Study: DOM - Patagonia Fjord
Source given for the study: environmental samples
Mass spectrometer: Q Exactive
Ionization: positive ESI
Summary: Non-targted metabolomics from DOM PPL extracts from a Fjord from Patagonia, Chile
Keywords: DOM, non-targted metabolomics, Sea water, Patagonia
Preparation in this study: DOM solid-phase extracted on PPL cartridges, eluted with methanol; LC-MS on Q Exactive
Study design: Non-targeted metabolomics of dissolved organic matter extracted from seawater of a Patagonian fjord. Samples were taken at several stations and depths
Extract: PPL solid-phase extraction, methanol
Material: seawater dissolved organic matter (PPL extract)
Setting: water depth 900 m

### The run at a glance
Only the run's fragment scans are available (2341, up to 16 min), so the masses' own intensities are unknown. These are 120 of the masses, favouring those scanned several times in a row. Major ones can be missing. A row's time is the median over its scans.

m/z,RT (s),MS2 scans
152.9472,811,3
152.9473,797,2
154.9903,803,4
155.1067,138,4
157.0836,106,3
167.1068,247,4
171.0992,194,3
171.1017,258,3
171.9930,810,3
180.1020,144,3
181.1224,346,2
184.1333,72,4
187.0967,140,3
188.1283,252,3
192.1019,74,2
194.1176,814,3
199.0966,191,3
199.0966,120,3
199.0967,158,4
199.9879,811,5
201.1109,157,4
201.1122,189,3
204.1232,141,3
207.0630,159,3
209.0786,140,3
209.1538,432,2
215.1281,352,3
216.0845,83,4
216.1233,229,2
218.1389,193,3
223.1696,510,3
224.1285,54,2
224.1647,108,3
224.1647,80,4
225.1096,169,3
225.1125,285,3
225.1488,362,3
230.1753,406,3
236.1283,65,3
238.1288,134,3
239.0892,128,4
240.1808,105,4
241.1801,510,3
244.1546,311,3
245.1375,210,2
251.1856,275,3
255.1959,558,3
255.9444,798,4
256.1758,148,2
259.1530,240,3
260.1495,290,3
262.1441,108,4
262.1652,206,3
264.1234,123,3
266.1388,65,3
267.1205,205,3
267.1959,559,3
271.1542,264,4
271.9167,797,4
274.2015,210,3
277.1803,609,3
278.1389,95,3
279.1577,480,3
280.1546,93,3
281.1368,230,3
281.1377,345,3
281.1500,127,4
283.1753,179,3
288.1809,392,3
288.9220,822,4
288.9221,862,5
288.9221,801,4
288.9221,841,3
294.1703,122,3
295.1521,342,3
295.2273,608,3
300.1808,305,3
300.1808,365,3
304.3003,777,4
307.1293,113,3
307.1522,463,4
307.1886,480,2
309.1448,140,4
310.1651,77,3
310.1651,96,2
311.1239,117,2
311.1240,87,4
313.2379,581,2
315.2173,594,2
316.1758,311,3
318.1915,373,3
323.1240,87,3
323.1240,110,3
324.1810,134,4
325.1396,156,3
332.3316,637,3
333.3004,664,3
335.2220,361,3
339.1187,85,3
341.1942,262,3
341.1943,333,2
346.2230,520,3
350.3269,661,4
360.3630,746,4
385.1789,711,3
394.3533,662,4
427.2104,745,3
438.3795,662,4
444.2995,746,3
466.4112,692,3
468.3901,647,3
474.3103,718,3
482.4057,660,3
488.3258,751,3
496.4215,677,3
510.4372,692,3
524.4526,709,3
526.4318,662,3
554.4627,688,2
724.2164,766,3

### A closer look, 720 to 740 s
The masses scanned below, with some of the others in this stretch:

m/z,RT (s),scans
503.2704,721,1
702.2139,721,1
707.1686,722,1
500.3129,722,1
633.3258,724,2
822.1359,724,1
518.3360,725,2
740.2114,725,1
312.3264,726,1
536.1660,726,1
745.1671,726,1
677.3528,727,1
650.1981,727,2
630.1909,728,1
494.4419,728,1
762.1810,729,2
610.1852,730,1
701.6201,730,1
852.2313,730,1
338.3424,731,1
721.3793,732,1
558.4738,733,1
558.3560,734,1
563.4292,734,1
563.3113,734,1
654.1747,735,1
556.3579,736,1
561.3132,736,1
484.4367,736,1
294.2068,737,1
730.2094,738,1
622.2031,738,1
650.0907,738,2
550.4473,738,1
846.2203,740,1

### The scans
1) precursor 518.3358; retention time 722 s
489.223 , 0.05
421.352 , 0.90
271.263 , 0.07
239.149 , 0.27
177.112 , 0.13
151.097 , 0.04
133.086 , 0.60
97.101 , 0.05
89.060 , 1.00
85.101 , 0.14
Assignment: [M+NH4]+ of C23H48O9S; a weak lead is CCCCCCCCCCCCCOCCOCCOCCOCCOCCOS(=O)(=O)O or something close to it. (p = 0.70). Likely class: Organic sulfuric acids and derivatives.
Fragment ions: 421.352 = C23H49O6+; 271.263 = C17H35O2+; 239.149 = C10H23O6+; 177.112 = C8H17O4+; 151.097 = C6H15O4+; 97.101 = C7H13+; 89.060 = C4H9O2+; 85.101 = C6H13+

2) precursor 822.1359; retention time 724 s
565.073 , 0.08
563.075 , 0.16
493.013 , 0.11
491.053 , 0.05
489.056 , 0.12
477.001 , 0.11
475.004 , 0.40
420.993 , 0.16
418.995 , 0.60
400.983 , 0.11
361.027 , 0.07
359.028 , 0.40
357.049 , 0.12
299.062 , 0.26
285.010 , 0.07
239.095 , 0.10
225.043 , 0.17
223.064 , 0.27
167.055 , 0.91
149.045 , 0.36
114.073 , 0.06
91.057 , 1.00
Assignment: Reads as siloxane background ion. (p = 0.95)

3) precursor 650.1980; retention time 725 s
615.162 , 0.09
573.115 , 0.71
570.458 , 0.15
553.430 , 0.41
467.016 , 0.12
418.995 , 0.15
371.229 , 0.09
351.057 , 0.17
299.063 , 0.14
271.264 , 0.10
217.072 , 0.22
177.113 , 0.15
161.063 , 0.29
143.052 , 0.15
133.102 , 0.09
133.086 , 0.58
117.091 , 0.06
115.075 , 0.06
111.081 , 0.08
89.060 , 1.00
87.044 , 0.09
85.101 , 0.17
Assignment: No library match. No confident formula. Fragments with one fitting formula: 115.075 C6H11O2+, 111.081 C7H11O+, 89.060 C4H9O2+, 87.044 C4H7O2+, 85.101 C6H13+.

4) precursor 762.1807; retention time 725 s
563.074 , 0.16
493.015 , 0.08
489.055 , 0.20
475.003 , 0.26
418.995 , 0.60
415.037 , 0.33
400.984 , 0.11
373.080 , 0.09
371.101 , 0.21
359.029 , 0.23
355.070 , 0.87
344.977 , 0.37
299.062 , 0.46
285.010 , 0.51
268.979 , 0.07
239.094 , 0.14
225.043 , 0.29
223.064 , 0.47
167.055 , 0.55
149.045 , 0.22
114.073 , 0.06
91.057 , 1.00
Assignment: Reads as siloxane background ion. (p = 0.95)

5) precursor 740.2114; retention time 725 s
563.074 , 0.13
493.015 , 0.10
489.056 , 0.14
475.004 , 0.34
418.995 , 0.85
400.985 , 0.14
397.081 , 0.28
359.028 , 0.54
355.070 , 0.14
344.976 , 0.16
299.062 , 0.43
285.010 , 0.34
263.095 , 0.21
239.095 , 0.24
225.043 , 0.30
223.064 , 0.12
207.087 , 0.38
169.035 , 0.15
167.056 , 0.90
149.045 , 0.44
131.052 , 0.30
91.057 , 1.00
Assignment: Reads as siloxane background ion. (p = 0.95)

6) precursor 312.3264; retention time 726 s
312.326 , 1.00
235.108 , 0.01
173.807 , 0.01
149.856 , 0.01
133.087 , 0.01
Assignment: Ion formula probably C20H42NO+.

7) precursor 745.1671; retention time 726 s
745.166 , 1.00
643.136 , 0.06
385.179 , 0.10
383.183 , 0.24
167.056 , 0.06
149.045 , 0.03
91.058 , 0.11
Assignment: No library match. No confident formula. Fragments with one fitting formula: 167.056 C6H7N4O2+, 149.045 C5H9O5+.

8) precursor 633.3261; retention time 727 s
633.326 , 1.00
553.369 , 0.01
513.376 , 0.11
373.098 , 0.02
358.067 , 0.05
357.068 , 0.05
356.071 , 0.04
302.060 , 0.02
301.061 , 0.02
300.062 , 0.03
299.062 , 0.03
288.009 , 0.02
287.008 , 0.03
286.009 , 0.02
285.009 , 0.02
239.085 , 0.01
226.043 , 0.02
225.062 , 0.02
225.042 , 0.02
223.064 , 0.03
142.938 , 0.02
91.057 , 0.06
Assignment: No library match. No confident formula. Precursor loses SO3 to 553.369.

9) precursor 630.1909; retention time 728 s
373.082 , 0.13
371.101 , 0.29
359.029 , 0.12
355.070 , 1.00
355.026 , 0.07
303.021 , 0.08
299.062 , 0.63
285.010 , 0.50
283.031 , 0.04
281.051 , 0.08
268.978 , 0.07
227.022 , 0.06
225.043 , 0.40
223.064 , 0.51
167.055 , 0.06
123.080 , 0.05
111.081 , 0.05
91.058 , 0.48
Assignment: Reads as siloxane background ion. (p = 0.95)

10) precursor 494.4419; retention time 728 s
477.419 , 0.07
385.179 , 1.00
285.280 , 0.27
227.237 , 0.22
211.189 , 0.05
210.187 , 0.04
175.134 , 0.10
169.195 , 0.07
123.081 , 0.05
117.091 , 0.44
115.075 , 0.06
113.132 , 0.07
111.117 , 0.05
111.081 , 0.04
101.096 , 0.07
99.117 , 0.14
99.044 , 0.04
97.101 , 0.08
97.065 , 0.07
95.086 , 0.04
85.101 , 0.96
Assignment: C27H60NO6+; most likely C27H56O6 as [M+NH4]+. No structure assigned. (p = 0.93). Likely class: Organooxygen compounds.
Candidates for C27H56O6 [M+NH4]+, with the chance of each: CCCCCCCCCCCCOCC(C)OCC(C)OCC(C)OCC(C)OCC(C)O (in silico), p=0.20; CCCCCCCCCCCCOC(C)COC(C)COC(C)COC(C)COC(C)CO, p=0.07; something else, p=0.73
Fragment ions: 227.237 = C15H31O+; 175.134 = C9H19O3+; 169.195 = C12H25+; 117.091 = C6H13O2+; 115.075 = C6H11O2+; 113.132 = C8H17+; 111.117 = C8H15+; 111.081 = C7H11O+; 101.096 = C6H13O+; 99.117 = C7H15+; 99.044 = C5H7O2+; 97.101 = C7H13+; 97.065 = C6H9O+; 95.086 = C7H11+; 85.101 = C6H13+

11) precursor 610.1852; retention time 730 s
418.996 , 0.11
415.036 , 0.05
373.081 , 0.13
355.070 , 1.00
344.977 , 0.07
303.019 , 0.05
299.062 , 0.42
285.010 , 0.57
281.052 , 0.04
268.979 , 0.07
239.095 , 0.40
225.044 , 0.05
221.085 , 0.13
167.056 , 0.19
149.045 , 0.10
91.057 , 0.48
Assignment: Reads as siloxane background ion. (p = 0.95)

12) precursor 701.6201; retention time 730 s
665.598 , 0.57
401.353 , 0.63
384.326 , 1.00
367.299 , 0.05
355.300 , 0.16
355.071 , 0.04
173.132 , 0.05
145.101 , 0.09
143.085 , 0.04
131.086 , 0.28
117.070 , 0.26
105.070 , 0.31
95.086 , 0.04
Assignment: [M+H]+ of C44H80N2O4; a weak lead is CCCCCCC(O)CCCCCCCCCCC(=O)NCc1cccc(CNC(=O)CCCCCCCCCCC(O)CCCCCC)c1 or something close to it. (p = 0.53). Likely class: Fatty Acyls.
Fragment ions: 665.598 = C44H77N2O2+; 401.353 = C26H45N2O+; 384.326 = C26H42NO+; 367.299 = C26H39O+; 355.300 = C25H39O+; 173.132 = C13H17+; 145.101 = C11H13+; 143.085 = C11H11+; 131.086 = C10H11+; 117.070 = C9H9+; 105.070 = C8H9+; 95.086 = C7H11+

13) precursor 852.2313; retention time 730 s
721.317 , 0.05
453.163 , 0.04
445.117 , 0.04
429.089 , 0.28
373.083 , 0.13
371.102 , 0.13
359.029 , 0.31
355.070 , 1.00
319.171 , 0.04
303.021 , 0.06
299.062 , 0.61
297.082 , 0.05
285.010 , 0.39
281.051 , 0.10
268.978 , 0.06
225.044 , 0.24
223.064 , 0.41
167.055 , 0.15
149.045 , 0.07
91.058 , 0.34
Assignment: Reads as siloxane background ion. (p = 0.95)

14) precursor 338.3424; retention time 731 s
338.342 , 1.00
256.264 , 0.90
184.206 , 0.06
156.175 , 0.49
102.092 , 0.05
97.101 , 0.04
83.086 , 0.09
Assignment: C22H44NO+; most likely C22H43NO as [M+H]+. No structure assigned. (p = 0.74).
Fragment ions: 338.342 = C22H44NO+ precursor; 256.264 = C16H34NO+; 184.206 = C12H26N+; 156.175 = C10H22N+; 102.092 = C5H12NO+; 97.101 = C7H13+; 83.086 = C6H11+

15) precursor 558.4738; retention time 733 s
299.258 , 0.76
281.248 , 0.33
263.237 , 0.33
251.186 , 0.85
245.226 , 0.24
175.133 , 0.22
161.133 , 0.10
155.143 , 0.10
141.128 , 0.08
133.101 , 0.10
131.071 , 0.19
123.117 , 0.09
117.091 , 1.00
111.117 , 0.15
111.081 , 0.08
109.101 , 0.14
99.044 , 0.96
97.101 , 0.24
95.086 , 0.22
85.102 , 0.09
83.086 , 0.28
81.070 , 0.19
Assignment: Ion formula probably C32H64NO6+. (p = 0.82).
Fragment ions: 299.258 = C18H35O3+; 281.248 = C18H33O2+; 263.237 = C18H31O+; 251.186 = C12H27O5+; 245.226 = C18H29+; 175.133 = C9H19O3+; 161.133 = C12H17+; 155.143 = C10H19O+; 141.128 = C9H17O+; 131.071 = C6H11O3+; 123.117 = C9H15+; 117.091 = C6H13O2+; 111.117 = C8H15+; 111.081 = C7H11O+; 109.101 = C8H13+; 99.044 = C5H7O2+; 97.101 = C7H13+; 95.086 = C7H11+; 85.102 = C6H13+; 83.086 = C6H11+; 81.070 = C6H9+

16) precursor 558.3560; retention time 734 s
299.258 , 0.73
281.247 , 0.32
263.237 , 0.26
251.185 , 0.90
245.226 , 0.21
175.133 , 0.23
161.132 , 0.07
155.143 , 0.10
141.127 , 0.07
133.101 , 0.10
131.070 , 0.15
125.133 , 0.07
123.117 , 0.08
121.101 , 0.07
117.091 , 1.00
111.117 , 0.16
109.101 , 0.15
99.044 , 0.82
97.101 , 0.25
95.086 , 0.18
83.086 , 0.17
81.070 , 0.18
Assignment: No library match. Formula candidates: C29H53NO7P+, score 0.63. If right, neutral C29H52NO7P, [M+H]+. Under C29H53NO7P+: fragment formulas: 299.258 C18H35O3+, 281.247 C18H33O2+, 263.237 C18H31O+, 245.226 C18H29+, 175.133 C9H19O3+, 161.132 C12H17+, 155.143 C10H19O+, 141.127 C9H17O+, 131.070 C6H11O3+, 125.133 C9H17+, 123.117 C9H15+, 117.091 C6H13O2+, 111.117 C8H15+, 109.101 C8H13+, 99.044 C5H7O2+, 97.101 C7H13+, 95.086 C7H11+, 83.086 C6H11+, 81.070 C6H9+.

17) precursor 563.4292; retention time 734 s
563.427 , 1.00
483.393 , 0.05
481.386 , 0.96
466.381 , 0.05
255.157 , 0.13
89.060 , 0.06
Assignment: Ion formula probably C32H60NaO6+. Another ion of the same compound would help confirm this. (p = 0.80).
Fragment ions: 563.427 = C32H60NaO6+ precursor; 481.386 = C27H54NaO5+; 255.157 = C12H24NaO4+

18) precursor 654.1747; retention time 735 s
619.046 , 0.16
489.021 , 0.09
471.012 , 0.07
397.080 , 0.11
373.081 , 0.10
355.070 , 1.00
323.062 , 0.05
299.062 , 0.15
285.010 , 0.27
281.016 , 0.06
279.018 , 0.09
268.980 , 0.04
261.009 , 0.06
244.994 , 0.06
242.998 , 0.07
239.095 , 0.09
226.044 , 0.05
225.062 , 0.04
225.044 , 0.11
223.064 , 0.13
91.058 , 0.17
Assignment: Reads as siloxane background ion. (p = 0.95)

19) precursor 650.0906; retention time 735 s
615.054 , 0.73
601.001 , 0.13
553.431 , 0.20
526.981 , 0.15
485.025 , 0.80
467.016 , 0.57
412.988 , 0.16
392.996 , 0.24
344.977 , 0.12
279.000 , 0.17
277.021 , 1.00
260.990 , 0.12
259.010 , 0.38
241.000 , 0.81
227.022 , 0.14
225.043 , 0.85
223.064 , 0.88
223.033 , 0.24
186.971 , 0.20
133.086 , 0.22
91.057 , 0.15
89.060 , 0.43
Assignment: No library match. No confident formula. Precursor loses H2O + NH3 to 615.054. Fragments with one fitting formula: 89.060 C4H9O2+.

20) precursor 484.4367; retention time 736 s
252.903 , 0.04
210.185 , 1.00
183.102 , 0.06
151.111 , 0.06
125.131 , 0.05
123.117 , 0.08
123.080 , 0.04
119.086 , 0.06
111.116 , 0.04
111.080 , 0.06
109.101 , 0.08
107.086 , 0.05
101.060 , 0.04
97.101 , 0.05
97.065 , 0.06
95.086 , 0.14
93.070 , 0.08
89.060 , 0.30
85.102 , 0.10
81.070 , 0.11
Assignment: Ion formula probably C29H58NO4+. (p = 0.81).
Fragment ions: 210.185 = C13H24NO+; 183.102 = C10H15O3+; 151.111 = C10H15O+; 123.117 = C9H15+; 119.086 = C9H11+; 111.080 = C7H11O+; 109.101 = C8H13+; 107.086 = C8H11+; 101.060 = C5H9O2+; 97.101 = C7H13+; 97.065 = C6H9O+; 95.086 = C7H11+; 93.070 = C7H9+; 85.102 = C6H13+; 81.070 = C6H9+

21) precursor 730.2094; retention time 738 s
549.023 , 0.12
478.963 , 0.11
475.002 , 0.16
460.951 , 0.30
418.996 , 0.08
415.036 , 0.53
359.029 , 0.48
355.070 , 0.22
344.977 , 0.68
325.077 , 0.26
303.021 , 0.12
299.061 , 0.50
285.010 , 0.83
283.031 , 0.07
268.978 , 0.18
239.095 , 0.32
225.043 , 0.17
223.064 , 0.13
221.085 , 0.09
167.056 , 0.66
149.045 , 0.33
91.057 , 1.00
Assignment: Reads as siloxane background ion. (p = 0.95)

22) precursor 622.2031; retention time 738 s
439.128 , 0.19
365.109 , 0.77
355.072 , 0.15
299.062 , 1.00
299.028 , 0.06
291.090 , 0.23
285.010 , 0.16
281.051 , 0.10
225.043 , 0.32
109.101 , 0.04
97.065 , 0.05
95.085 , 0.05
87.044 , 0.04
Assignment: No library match. No confident formula. Fragments with one fitting formula: 97.065 C6H9O+, 95.085 C7H11+.

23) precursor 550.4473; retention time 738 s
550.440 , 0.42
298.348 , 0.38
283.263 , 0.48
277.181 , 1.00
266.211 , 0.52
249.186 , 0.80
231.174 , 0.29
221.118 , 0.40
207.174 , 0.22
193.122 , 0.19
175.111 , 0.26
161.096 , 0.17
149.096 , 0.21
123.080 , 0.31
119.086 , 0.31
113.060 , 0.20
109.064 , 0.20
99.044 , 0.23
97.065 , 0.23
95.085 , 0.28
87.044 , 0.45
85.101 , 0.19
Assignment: Ion formula probably C33H60NO5+. (p = 0.83).
Fragment ions: 298.348 = C20H44N+; 283.263 = C18H35O2+; 277.181 = C17H25O3+; 266.211 = C16H28NO2+; 249.186 = C16H25O2+; 231.174 = C16H23O+; 221.118 = C13H17O3+; 207.174 = C14H23O+; 193.122 = C12H17O2+; 175.111 = C12H15O+; 161.096 = C11H13O+; 149.096 = C10H13O+; 119.086 = C9H11+; 113.060 = C6H9O2+; 109.064 = C7H9O+; 99.044 = C5H7O2+; 97.065 = C6H9O+; 95.085 = C7H11+; 87.044 = C4H7O2+; 85.101 = C6H13+

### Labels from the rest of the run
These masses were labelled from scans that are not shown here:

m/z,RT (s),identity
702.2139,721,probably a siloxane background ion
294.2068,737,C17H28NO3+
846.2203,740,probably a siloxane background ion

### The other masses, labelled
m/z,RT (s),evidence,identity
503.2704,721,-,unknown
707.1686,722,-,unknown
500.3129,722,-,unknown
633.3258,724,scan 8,unknown
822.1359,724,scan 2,probably a siloxane background ion
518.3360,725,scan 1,"tentatively CCCCCCCCCCCCCOCCOCCOCCOCCOCCOS(=O)(=O)O or an isomer, C23H48O9S [M+NH4]+, usually a lab contaminant"
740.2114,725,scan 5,probably a siloxane background ion
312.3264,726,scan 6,tentatively C20H42NO+
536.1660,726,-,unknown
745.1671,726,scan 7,unknown
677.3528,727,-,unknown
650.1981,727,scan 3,unknown
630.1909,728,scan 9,probably a siloxane background ion
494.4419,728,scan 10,probably C27H56O6 [M+NH4]+
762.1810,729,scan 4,probably a siloxane background ion
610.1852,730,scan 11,probably a siloxane background ion
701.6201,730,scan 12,"tentatively CCCCCCC(O)CCCCCCCCCCC(=O)NCc1cccc(CNC(=O)CCCCCCCCCCC(O)CCCCCC)c1 or an isomer, C44H80N2O4 [M+H]+, usually a lab contaminant"
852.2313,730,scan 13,probably a siloxane background ion
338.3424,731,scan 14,probably C22H43NO [M+H]+
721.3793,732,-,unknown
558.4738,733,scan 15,tentatively C32H64NO6+
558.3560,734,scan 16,unknown
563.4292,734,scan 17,tentatively C32H60NaO6+
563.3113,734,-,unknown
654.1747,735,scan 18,probably a siloxane background ion
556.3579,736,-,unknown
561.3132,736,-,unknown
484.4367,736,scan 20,tentatively C29H58NO4+
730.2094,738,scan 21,probably a siloxane background ion
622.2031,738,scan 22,unknown
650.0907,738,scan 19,unknown
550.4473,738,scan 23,tentatively C33H60NO5+